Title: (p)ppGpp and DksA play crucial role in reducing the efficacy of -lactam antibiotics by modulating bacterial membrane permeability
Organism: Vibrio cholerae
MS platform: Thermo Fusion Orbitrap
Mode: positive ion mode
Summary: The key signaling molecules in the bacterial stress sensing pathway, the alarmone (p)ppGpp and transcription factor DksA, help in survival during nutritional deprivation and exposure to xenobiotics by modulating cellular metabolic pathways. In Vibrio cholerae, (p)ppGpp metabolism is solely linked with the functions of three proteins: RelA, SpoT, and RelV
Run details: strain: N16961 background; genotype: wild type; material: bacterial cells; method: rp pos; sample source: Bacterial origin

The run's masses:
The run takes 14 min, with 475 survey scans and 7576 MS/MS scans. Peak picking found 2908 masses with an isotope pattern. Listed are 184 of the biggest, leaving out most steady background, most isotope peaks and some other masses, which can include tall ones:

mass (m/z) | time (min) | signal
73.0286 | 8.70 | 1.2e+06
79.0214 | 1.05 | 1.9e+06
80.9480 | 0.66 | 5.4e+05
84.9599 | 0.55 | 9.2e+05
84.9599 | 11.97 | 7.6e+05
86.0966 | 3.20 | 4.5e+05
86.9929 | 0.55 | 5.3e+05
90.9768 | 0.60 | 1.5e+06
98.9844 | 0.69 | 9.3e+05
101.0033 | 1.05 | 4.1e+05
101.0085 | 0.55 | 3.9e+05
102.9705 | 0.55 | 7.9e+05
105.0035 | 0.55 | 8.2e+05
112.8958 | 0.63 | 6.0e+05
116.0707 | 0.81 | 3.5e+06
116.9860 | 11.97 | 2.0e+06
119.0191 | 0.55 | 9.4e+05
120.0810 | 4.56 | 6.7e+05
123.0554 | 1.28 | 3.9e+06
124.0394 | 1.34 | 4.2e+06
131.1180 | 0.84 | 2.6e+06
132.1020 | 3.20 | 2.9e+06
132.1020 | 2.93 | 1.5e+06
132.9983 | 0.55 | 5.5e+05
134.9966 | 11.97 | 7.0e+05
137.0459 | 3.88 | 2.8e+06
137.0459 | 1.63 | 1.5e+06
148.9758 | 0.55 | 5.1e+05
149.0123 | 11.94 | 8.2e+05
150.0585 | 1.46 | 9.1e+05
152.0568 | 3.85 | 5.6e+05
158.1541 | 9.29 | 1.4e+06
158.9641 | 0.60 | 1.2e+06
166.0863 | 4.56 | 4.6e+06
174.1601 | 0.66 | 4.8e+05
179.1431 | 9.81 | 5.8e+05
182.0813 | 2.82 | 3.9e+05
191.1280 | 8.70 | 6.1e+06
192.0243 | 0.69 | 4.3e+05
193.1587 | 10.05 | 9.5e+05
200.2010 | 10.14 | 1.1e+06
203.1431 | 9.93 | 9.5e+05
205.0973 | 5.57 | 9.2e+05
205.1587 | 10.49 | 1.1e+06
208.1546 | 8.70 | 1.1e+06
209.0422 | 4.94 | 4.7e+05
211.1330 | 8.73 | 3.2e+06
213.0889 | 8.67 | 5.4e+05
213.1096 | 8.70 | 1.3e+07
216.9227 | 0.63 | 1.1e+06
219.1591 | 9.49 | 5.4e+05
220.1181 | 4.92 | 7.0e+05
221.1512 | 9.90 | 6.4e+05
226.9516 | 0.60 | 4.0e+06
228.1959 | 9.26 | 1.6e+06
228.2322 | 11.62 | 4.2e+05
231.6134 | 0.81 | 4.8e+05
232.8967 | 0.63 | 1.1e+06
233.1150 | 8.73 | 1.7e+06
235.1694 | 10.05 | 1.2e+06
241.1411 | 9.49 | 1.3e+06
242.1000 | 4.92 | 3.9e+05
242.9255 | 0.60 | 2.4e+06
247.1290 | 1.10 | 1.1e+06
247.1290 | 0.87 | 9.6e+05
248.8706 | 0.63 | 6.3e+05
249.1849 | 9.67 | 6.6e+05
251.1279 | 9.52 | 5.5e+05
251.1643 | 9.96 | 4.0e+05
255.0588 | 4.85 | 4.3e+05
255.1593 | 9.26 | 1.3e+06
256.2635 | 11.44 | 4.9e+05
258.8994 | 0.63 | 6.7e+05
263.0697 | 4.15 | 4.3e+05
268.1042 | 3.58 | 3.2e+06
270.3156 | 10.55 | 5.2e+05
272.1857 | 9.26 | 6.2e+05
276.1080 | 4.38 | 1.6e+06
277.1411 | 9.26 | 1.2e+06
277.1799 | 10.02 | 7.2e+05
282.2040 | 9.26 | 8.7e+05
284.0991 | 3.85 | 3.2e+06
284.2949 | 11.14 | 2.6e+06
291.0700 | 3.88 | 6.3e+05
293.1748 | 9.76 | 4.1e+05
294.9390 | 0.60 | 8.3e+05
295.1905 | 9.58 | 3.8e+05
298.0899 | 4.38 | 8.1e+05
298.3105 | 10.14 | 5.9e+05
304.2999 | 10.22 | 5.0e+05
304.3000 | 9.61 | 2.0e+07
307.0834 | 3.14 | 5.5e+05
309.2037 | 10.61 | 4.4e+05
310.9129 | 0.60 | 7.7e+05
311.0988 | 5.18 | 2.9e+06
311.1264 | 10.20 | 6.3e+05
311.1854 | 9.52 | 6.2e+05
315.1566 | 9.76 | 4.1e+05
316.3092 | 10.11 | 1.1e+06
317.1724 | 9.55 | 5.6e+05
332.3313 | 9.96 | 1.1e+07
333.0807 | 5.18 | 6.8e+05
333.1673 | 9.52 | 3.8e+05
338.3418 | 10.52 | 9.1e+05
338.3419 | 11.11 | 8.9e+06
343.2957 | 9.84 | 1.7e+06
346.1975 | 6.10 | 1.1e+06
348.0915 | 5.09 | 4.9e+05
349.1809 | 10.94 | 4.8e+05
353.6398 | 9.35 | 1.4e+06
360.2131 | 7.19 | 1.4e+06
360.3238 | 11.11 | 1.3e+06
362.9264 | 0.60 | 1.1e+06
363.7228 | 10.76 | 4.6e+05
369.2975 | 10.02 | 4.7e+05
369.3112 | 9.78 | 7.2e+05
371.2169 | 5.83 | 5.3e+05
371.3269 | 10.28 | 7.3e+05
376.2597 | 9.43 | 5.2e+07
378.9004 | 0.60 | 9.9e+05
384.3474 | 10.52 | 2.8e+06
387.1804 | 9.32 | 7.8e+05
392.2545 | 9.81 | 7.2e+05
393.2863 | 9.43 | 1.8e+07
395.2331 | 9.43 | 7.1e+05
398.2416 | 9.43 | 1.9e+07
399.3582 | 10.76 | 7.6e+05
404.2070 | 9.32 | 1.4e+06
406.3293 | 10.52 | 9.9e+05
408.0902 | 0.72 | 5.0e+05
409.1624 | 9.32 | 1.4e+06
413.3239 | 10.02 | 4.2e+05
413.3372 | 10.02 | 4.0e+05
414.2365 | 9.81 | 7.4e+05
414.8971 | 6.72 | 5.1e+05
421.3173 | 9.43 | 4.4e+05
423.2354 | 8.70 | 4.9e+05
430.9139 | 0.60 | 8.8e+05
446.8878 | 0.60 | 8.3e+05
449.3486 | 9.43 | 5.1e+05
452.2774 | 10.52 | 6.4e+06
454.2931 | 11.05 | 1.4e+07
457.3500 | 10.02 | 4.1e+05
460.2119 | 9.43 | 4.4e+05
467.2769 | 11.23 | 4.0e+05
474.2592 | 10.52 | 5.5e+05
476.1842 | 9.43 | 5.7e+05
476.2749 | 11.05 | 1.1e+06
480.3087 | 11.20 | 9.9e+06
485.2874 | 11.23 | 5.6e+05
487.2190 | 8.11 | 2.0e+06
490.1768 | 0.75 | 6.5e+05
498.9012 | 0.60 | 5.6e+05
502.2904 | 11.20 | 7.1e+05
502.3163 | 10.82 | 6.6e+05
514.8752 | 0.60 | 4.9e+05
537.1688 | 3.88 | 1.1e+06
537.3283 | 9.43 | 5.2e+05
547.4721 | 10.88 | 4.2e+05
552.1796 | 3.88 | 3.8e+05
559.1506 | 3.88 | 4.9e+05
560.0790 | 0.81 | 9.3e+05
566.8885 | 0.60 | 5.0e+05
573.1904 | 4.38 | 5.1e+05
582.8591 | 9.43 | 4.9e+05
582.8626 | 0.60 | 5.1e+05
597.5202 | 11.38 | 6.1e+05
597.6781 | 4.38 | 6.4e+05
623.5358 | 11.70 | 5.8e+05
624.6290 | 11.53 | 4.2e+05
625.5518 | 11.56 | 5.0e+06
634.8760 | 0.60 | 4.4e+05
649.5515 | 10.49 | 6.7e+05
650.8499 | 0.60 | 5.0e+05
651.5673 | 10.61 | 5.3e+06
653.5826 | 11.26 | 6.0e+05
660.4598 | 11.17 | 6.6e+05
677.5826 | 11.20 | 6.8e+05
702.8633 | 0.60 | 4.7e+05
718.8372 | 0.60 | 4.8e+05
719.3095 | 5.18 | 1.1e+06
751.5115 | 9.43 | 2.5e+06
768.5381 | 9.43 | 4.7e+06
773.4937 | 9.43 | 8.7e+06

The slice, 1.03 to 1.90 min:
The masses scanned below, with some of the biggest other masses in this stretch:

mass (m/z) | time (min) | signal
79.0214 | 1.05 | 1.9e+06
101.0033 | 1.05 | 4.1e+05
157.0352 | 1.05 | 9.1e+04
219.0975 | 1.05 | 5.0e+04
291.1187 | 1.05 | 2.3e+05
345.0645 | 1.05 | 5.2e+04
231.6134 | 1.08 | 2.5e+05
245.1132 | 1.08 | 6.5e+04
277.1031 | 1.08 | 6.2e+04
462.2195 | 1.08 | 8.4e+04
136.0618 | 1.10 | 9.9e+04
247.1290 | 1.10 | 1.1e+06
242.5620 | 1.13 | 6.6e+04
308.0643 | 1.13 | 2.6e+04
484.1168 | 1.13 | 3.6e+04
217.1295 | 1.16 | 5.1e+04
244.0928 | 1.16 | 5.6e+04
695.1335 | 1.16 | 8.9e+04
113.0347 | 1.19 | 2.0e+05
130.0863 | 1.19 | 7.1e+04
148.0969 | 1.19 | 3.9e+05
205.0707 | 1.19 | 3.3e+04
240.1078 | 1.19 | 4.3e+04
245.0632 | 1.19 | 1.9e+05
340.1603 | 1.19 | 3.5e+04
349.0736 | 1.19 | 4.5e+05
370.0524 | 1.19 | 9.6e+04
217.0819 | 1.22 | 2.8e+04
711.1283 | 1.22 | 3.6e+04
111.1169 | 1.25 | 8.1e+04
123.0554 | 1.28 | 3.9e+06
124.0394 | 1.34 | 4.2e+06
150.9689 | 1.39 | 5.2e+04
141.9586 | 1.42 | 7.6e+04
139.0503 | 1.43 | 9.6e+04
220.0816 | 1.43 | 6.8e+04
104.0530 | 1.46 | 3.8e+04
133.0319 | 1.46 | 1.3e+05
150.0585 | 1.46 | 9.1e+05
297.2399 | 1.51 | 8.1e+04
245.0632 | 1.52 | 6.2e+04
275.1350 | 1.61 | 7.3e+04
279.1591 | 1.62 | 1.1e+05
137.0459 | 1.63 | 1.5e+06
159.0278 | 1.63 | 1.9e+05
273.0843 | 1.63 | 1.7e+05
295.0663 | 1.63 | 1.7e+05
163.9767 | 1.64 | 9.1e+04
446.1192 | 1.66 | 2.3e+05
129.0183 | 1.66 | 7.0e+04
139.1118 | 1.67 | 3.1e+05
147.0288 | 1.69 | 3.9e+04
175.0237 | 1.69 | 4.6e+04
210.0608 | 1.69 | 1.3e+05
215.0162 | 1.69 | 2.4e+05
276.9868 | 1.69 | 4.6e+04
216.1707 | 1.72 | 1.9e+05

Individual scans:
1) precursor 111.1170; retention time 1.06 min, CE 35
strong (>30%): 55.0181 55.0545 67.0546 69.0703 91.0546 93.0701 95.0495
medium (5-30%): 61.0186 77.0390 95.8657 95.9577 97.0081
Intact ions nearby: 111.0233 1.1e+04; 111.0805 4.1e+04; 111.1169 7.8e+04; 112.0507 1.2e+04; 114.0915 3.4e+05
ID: Ion formula C8H15+; adduct and structure open.

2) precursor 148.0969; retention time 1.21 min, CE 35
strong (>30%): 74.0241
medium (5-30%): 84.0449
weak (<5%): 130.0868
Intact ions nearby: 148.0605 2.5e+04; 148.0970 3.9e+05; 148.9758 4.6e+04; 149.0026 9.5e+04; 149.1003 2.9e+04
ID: Ion formula C6H14NO3+; adduct and structure open. (p = 1.00).
Peak formulas, by exact mass: 74.0241 C2H4NO2+ (C4H10O lost) | 84.0449 C4H6NO+

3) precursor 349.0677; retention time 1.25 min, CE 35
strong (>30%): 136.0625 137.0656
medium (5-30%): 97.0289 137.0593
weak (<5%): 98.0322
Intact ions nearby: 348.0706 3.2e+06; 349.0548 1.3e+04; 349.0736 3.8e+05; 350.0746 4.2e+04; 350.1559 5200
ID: Small ions: 136.0625 C5H6N5+, 97.0289 C5H5O2+. The spectrum may be mixed.

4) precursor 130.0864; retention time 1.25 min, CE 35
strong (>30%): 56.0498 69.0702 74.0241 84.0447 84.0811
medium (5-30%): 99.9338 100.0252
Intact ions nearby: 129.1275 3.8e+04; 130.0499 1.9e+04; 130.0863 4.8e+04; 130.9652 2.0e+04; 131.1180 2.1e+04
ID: Ion formula C6H12NO2+; adduct and structure open. (p = 1.00).
Peak formulas, by exact mass: 56.0498 C3H6N+ (C3H6O2 lost) | 69.0702 C5H9+ (CH3NO2 lost) | 74.0241 C2H4NO2+ (C4H8 lost) | 84.0447 C4H6NO+ (C2H6O lost) | 84.0811 C5H10N+ (CH2O2 lost)

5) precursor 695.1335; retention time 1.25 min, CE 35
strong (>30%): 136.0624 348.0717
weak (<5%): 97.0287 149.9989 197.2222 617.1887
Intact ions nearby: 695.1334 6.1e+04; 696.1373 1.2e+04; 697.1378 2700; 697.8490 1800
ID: Ion formula C20H29N10O14P2+; adduct and structure open. (p = 0.99).
Peak formulas, by exact mass: 136.0624 C5H6N5+

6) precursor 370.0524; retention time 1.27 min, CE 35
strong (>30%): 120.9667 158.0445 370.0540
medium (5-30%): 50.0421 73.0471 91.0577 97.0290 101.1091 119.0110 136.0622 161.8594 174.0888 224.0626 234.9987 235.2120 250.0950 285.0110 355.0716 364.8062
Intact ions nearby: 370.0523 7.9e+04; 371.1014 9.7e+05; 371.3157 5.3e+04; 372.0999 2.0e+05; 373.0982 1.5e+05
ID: Tentatively adenosine 5'-monophosphate, Nc1ncnc2c1ncn2C1OC(COP(=O)(O)O)C(O)C1O (C10H14N5O7P, [M+Na]+). (p = 0.57). Class: Purine nucleotides.
Ranked candidates for C10H14N5O7P [M+Na]+: adenosine 5'-monophosphate, Nc1ncnc2c1ncn2C1OC(COP(=O)(O)O)C(O)C1O, p=0.57 | 3'-AMP, Nc1ncnc2c1ncn2C1OC(CO)C(OP(=O)(O)O)C1O, p=0.04 | N=c1ncn(C2OC(COP(=O)(O)O)C(O)C2O)c2nc[nH]c12, p=0.04 | 9-(5-O-phosphono-ribofuranosyl)-9H-purin-2-amine, Nc1ncc2ncn(C3OC(COP(=O)(O)O)C(O)C3O)c2n1, p=0.03 | other, p=0.32
Peak formulas, by exact mass: 97.0290 C5H5O2+ | 119.0110 C5H4NaO2+ | 136.0622 C5H6N5+ | 158.0445 C5H5N5Na+ | 234.9987 C5H9NaO7P+ | 370.0540 C10H14N5NaO7P+ (precursor)

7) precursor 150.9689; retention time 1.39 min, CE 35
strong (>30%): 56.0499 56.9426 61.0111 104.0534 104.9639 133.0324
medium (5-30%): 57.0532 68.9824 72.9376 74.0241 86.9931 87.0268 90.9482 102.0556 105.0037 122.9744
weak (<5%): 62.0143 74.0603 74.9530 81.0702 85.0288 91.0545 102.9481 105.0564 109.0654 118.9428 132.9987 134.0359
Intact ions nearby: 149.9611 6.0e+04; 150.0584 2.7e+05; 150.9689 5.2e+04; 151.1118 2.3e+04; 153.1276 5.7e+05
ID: Probably not a sample metabolite as such: iron adduct ion, FeC2H7O4+. (p = 0.97) The spectrum may be mixed.

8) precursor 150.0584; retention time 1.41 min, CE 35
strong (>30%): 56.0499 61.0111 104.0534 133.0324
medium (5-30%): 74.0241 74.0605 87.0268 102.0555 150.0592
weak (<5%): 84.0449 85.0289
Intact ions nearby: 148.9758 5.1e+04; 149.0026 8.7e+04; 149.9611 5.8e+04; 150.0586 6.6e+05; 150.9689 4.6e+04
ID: [M+H]+, C5H11NO2S, CSCCC(N)C(=O)O, Methionine [level 2].
Peak formulas, by exact mass: 56.0499 C3H6N+ (C2H6O2S lost) | 61.0111 C2H5S+ (C3H7NO2 lost) | 74.0241 C2H4NO2+ (C3H8S lost) | 74.0605 C3H8NO+ (C2H4OS lost) | 84.0449 C4H6NO+ | 85.0289 C4H5O2+ | 87.0268 C4H7S+ (CH5NO2 lost) | 102.0555 C4H8NO2+ (CH4S lost) | 104.0534 C4H10NS+ (CH2O2 lost) | 133.0324 C5H9O2S+ (NH3 lost) | 150.0592 C5H12NO2S+ (precursor)

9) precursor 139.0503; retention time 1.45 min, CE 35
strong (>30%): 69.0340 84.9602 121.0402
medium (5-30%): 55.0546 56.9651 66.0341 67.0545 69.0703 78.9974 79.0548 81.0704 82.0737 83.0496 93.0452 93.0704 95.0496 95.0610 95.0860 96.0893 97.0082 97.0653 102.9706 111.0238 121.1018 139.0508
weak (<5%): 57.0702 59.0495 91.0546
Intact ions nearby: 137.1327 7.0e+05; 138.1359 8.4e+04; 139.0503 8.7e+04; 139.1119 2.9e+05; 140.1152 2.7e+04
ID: C6H7N2O2+; most likely C6H6N2O2 as [M+H]+. No structure assigned. (p = 0.96).
Ranked candidates for C6H6N2O2 [M+H]+: Urocanic acid, O=C(O)C=Cc1cnc[nH]1, p=0.44 | 2-(1H-pyrimidin-6-ylidene)acetic acid, O=C(O)C=C1C=CN=CN1, p=0.10 | 2-cyanoethyl-isoxazolin-5-one, N#CCCC1=NOC(=O)C1, p=0.03 | 1H-1,4-diazepine-7-carboxylic acid, O=C(O)C1=CC=NC=CN1, p=0.03 | 3-imino-4H-pyridine-2-carboxylic acid, N=C1CC=CN=C1C(=O)O, p=0.03 | other, p=0.37
Peak formulas, by exact mass: 55.0546 C4H7+ (C2N2O2 lost) | 66.0341 C4H4N+ (C2H3NO2 lost) | 67.0545 C5H7+ (CN2O2 lost) | 69.0340 C4H5O+ (C2H2N2O lost) | 83.0496 C5H7O+ (CN2O lost) | 93.0452 C5H5N2+ (CH2O2 lost) | 95.0610 C5H7N2+ (CO2 lost) | 121.0402 C6H5N2O+ (H2O lost) | 139.0508 C6H7N2O2+ (precursor)

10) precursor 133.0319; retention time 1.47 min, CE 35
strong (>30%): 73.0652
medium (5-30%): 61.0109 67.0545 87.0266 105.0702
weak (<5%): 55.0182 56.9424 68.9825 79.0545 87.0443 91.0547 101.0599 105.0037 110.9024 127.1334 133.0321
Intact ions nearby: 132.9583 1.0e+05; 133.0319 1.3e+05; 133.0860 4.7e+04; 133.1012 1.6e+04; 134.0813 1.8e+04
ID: Appears at about the same time as scan 8, and together they fit one molecule, C5H11NO2S, as [M+H]+ there and [M+H-NH3]+ here. That would make the ion C5H9O2S+.
Ranked candidates for C5H8O2S [M+H]+: C=CCOC(=O)SC (in silico), p=0.06 | 4,4-dimethyl-1,3-oxathiolan-2-one, CC1(C)COC(=O)S1, p=0.05 | other, p=0.89
Peak formulas, by exact mass: 61.0109 C2H5S+ (C3H4O2 lost) | 67.0545 C5H7+ (H2O2S lost) | 73.0652 C4H9O+ (COS lost) | 87.0266 C4H7S+ (CH2O2 lost) | 133.0321 C5H9O2S+ (precursor)

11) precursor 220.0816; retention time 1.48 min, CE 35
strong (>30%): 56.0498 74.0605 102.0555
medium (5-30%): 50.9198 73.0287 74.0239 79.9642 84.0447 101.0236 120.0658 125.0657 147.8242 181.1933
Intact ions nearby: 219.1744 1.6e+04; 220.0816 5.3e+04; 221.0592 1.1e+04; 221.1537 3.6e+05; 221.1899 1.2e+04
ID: [M+H]+, C8H13NO6, NC(CCOC(=O)CCC(=O)O)C(=O)O, O-succinyl-homoserine [level 2].
Peak formulas, by exact mass: 56.0498 C3H6N+ | 73.0287 C3H5O2+ | 74.0239 C2H4NO2+ | 74.0605 C3H8NO+ | 84.0447 C4H6NO+ | 101.0236 C4H5O3+ (piece *C(=O)CCC(=O)O) | 102.0555 C4H8NO2+ (piece *CCC(N)C(=O)O) | 120.0658 C4H10NO3+ (piece *OCCC(N)C(=O)O)

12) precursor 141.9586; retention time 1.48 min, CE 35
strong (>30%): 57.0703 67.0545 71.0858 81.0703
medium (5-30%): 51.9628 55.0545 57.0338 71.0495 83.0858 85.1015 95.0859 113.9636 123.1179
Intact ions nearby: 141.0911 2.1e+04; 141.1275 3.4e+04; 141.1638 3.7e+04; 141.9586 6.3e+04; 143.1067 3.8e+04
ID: Mass differences fit CO to 113.9636.

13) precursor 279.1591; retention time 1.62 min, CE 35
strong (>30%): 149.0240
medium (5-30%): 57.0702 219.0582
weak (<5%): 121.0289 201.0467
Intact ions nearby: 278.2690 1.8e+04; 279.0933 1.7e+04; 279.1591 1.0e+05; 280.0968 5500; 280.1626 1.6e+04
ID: [M+H]+ of C16H22O4; probably Dibutyl phthalate, CCCCOC(=O)c1ccccc1C(=O)OCCCC or a near isomer. (p = 0.82). Class: Benzene and substituted derivatives.
Peak formulas, by exact mass: 57.0702 C4H9+ | 121.0289 C7H5O2+ | 149.0240 C8H5O3+

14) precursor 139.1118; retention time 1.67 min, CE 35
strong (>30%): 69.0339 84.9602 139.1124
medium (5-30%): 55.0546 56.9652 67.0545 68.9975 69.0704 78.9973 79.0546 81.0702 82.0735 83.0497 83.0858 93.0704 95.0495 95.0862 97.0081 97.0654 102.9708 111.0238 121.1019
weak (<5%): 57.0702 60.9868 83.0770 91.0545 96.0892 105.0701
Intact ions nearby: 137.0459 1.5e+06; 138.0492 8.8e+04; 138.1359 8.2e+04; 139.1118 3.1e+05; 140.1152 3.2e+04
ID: C9H15O+; most likely C9H14O as [M+H]+. No structure assigned. (p = 0.84). Class: Organooxygen compounds.
Ranked candidates for C9H14O [M+H]+: Isophorone, CC1=CC(=O)CC(C)(C)C1, p=0.49 | 3,4,5-trimethylcyclohex-2-en-1-one, CC1=CC(=O)CC(C)C1C, p=0.09 | 3,5-dimethylcyclohept-2-en-1-one, CC1=CC(=O)CCC(C)C1, p=0.05 | 5-ethyl-3-methylcyclohex-2-en-1-one, CCC1CC(=O)C=C(C)C1, p=0.05 | other, p=0.32
Peak formulas, by exact mass: 55.0546 C4H7+ (C5H8O lost) | 67.0545 C5H7+ (C4H8O lost) | 69.0339 C4H5O+ (C5H10 lost) | 69.0704 C5H9+ (C4H6O lost) | 79.0546 C6H7+ (C3H8O lost) | 81.0702 C6H9+ (C3H6O lost) | 83.0497 C5H7O+ (C4H8 lost) | 83.0858 C6H11+ (C3H4O lost) | 91.0545 C7H7+ | 93.0704 C7H9+ (C2H6O lost) | 95.0495 C6H7O+ (C3H8 lost) | 95.0862 C7H11+ (C2H4O lost) | 97.0654 C6H9O+ (C3H6 lost) | 121.1019 C9H13+ (H2O lost) | 139.1124 C9H15O+ (precursor)

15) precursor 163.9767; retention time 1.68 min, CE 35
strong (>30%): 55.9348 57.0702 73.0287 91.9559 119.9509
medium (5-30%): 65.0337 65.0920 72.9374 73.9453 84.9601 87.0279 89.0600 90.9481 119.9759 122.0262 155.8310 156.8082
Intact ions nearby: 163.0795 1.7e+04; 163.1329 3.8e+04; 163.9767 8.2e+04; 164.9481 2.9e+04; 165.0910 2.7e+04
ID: Reads as inorganic or metal-containing ion. (p = 0.80)

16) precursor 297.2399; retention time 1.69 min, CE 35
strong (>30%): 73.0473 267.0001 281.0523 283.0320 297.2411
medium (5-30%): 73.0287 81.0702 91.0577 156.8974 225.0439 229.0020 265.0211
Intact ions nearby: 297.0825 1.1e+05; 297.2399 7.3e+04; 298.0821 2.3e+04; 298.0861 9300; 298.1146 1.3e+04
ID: Ion formula C16H34NaO3+; adduct and structure open. Another ion of the same compound would help confirm this. Much of the strong signal is not assigned to this ion. The spectrum may be mixed.

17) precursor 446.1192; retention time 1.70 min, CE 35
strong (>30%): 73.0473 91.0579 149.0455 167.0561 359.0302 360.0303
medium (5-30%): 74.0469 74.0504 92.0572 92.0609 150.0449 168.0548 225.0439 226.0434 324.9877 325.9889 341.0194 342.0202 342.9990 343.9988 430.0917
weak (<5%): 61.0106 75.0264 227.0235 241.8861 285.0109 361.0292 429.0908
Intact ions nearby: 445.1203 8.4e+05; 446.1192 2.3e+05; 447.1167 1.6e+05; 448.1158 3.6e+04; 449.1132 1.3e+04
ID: Reads as siloxane background ion. (p = 0.95)

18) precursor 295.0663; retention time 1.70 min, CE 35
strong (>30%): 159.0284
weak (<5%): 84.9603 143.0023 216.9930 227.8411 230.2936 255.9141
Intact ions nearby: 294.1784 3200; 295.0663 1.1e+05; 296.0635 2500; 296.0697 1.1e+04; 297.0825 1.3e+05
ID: Ion formula probably C10H8N8NaO2+. (p = 0.86).
Peak formulas, by exact mass: 159.0284 C5H4N4NaO+

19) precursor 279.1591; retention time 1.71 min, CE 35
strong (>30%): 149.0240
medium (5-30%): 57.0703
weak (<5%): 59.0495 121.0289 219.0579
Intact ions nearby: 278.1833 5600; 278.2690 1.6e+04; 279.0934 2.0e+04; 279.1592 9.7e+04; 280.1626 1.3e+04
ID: [M+H]+ of C16H22O4; probably Dibutyl phthalate, CCCCOC(=O)c1ccccc1C(=O)OCCCC or a near isomer. (p = 0.82).
Peak formulas, by exact mass: 57.0703 C4H9+ | 121.0289 C7H5O2+ | 149.0240 C8H5O3+

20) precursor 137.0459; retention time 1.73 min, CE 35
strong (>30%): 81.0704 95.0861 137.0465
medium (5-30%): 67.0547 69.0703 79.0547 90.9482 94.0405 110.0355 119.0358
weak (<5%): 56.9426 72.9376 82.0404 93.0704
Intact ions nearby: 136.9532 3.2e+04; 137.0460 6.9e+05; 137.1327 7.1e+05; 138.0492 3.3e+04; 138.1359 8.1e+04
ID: C5H5N4O+; most likely C5H4N4O as [M+H]+. No structure assigned. Much of the strong signal is not assigned to this ion. The spectrum may be mixed.

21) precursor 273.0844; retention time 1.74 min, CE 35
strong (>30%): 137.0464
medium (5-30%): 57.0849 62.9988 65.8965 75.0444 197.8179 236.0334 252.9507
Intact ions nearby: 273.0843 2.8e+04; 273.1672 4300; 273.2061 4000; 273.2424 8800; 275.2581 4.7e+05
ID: Comes out with scan 20, and together they fit one molecule, C5H4N4O, as [M+H]+ there and [2M+H]+ here. Likely Hypoxanthine, Oc1ncnc2nc[nH]c12 (C5H4N4O, [2M+H]+). Another ion of the same compound would help confirm this. (p = 0.76).
Peak formulas, by exact mass: 137.0464 C5H5N4O+

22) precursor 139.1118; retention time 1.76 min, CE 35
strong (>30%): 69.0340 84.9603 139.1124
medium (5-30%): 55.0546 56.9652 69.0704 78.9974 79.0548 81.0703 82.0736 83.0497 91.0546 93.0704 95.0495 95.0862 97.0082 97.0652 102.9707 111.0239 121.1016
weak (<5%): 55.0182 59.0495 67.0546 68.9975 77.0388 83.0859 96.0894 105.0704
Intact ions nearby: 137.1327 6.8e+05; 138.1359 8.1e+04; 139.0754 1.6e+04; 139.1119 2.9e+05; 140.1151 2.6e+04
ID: C9H15O+; most likely C9H14O as [M+H]+. No structure assigned. (p = 0.84).
Ranked candidates for C9H14O [M+H]+: Isophorone, CC1=CC(=O)CC(C)(C)C1, p=0.49 | 3,4,5-trimethylcyclohex-2-en-1-one, CC1=CC(=O)CC(C)C1C, p=0.09 | 3,5-dimethylcyclohept-2-en-1-one, CC1=CC(=O)CCC(C)C1, p=0.05 | 5-ethyl-3-methylcyclohex-2-en-1-one, CCC1CC(=O)C=C(C)C1, p=0.05 | other, p=0.32
Peak formulas, by exact mass: 55.0546 C4H7+ (C5H8O lost) | 67.0546 C5H7+ (C4H8O lost) | 69.0340 C4H5O+ (C5H10 lost) | 69.0704 C5H9+ (C4H6O lost) | 79.0548 C6H7+ (C3H8O lost) | 81.0703 C6H9+ (C3H6O lost) | 83.0497 C5H7O+ (C4H8 lost) | 91.0546 C7H7+ | 93.0704 C7H9+ (C2H6O lost) | 95.0495 C6H7O+ (C3H8 lost) | 95.0862 C7H11+ (C2H4O lost) | 97.0652 C6H9O+ (C3H6 lost) | 121.1016 C9H13+ (H2O lost) | 139.1124 C9H15O+ (precursor)

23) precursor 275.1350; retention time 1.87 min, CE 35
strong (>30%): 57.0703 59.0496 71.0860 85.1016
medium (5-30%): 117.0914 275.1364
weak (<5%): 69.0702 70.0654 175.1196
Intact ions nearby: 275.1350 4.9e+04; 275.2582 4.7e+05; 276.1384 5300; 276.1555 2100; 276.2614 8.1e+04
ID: Ion formula probably C10H19N4O5+. This spectrum alone may not be enough to confirm it. (p = 0.70) The spectrum may be mixed.
Peak formulas, by exact mass: 57.0703 C4H9+ | 59.0496 C3H7O+ | 70.0654 C4H8N+ | 71.0860 C5H11+ | 85.1016 C6H13+ | 117.0914 C6H13O2+ | 275.1364 C10H19N4O5+ (precursor)

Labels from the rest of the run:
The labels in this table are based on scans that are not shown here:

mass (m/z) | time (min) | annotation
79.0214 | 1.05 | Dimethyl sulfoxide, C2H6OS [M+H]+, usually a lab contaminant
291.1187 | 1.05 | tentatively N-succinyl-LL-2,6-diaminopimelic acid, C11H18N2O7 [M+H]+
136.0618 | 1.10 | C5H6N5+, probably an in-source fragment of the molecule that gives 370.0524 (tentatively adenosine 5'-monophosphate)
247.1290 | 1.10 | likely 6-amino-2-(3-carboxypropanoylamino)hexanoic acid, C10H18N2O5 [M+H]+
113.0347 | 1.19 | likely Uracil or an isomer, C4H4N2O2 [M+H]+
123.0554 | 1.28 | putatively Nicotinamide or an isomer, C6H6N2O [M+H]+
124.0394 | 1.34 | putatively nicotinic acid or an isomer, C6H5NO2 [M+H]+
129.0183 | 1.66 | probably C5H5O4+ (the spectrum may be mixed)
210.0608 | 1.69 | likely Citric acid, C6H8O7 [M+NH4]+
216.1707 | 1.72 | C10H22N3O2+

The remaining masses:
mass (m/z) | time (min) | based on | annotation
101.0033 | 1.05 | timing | probably [M+Na]+ of the molecule that gives 79.0214 (Dimethyl sulfoxide), usually a lab contaminant
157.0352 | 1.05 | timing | probably [2M+H]+ of the molecule that gives 79.0214 (Dimethyl sulfoxide), usually a lab contaminant
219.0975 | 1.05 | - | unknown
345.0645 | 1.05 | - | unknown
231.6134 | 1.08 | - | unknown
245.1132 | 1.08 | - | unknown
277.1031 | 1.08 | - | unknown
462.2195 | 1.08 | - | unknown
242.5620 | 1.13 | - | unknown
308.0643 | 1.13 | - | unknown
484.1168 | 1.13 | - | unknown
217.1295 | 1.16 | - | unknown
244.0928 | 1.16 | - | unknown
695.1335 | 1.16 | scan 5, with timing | probably [2M+H]+ of the molecule that gives 370.0524 (tentatively adenosine 5'-monophosphate)
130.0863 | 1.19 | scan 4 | C6H12NO2+
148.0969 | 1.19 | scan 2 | C6H14NO3+
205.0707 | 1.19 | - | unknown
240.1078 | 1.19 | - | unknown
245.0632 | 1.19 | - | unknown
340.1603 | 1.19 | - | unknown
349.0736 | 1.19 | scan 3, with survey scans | probably an isotope peak of 348.0706
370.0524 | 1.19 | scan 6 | tentatively adenosine 5'-monophosphate, C10H14N5O7P [M+Na]+
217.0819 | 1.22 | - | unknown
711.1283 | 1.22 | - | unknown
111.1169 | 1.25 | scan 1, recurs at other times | probably C8H15+ (perhaps background, or a peak's tail)
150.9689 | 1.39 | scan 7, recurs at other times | probably an iron adduct ion (perhaps background, or a peak's tail)
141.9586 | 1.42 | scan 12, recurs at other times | unknown (perhaps background, or a peak's tail)
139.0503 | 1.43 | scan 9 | probably C6H6N2O2 [M+H]+
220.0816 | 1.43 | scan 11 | putatively O-succinyl-homoserine, C8H13NO6 [M+H]+
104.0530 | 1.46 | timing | probably an in-source fragment of the molecule that gives 150.0585 (putatively Methionine)
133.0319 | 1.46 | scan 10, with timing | probably [M+H-NH3]+ of the molecule that gives 150.0585 (putatively Methionine)
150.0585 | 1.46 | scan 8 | putatively Methionine, C5H11NO2S [M+H]+
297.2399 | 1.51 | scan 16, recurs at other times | probably C16H34NaO3+ (the spectrum may be mixed) (perhaps background, or a peak's tail)
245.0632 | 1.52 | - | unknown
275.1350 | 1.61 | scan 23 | tentatively C10H19N4O5+ (the spectrum may be mixed)
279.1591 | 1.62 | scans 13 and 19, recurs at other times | likely Dibutyl phthalate or an isomer, C16H22O4 [M+H]+, usually a lab contaminant (perhaps background, or a peak's tail)
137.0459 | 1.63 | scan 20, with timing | probably [M+H]+ of the molecule that gives 273.0843 (likely Hypoxanthine)
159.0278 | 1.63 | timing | probably [M+Na]+ of the molecule that gives 273.0843 (likely Hypoxanthine)
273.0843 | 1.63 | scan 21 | likely Hypoxanthine, C5H4N4O [2M+H]+
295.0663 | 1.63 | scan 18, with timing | probably [2M+Na]+ of the molecule that gives 273.0843 (likely Hypoxanthine)
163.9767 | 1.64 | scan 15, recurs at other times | probably an inorganic or metal-containing ion (perhaps background, or a peak's tail)
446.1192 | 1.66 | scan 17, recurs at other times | probably a siloxane background ion (perhaps background, or a peak's tail)
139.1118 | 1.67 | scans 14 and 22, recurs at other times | probably C9H14O [M+H]+ (perhaps background, or a peak's tail)
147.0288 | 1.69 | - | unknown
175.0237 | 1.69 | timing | probably [M+H-H2O]+ of the molecule that gives 210.0608 (likely Citric acid)
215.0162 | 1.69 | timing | probably [M+Na]+ of the molecule that gives 210.0608 (likely Citric acid)
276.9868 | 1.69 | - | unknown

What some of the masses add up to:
- At 1.05 min, 3 masses probably come from one molecule, Dimethyl sulfoxide (C2H6OS), usually a lab contaminant: 79.0214 [M+H]+, 101.0033 [M+Na]+ and 157.0352 [2M+H]+.
- At 1.19 min, 3 masses probably come from one molecule, tentatively adenosine 5'-monophosphate (C10H14N5O7P): 370.0524 [M+Na]+, 695.1335 [2M+H]+ and 136.0618 fragment.
- At 1.46 min, 3 masses probably come from one molecule, putatively Methionine (C5H11NO2S): 150.0585 [M+H]+, 133.0319 [M+H-NH3]+ and 104.0530 fragment.
- At 1.63 min, 4 masses probably come from one molecule, likely Hypoxanthine (C5H4N4O): 273.0843 [2M+H]+, 137.0459 [M+H]+, 159.0278 [M+Na]+ and 295.0663 [2M+Na]+.
- At 1.69 min, 3 masses probably come from one molecule, likely Citric acid (C6H8O7): 210.0608 [M+NH4]+, 215.0162 [M+Na]+ and 175.0237 [M+H-H2O]+.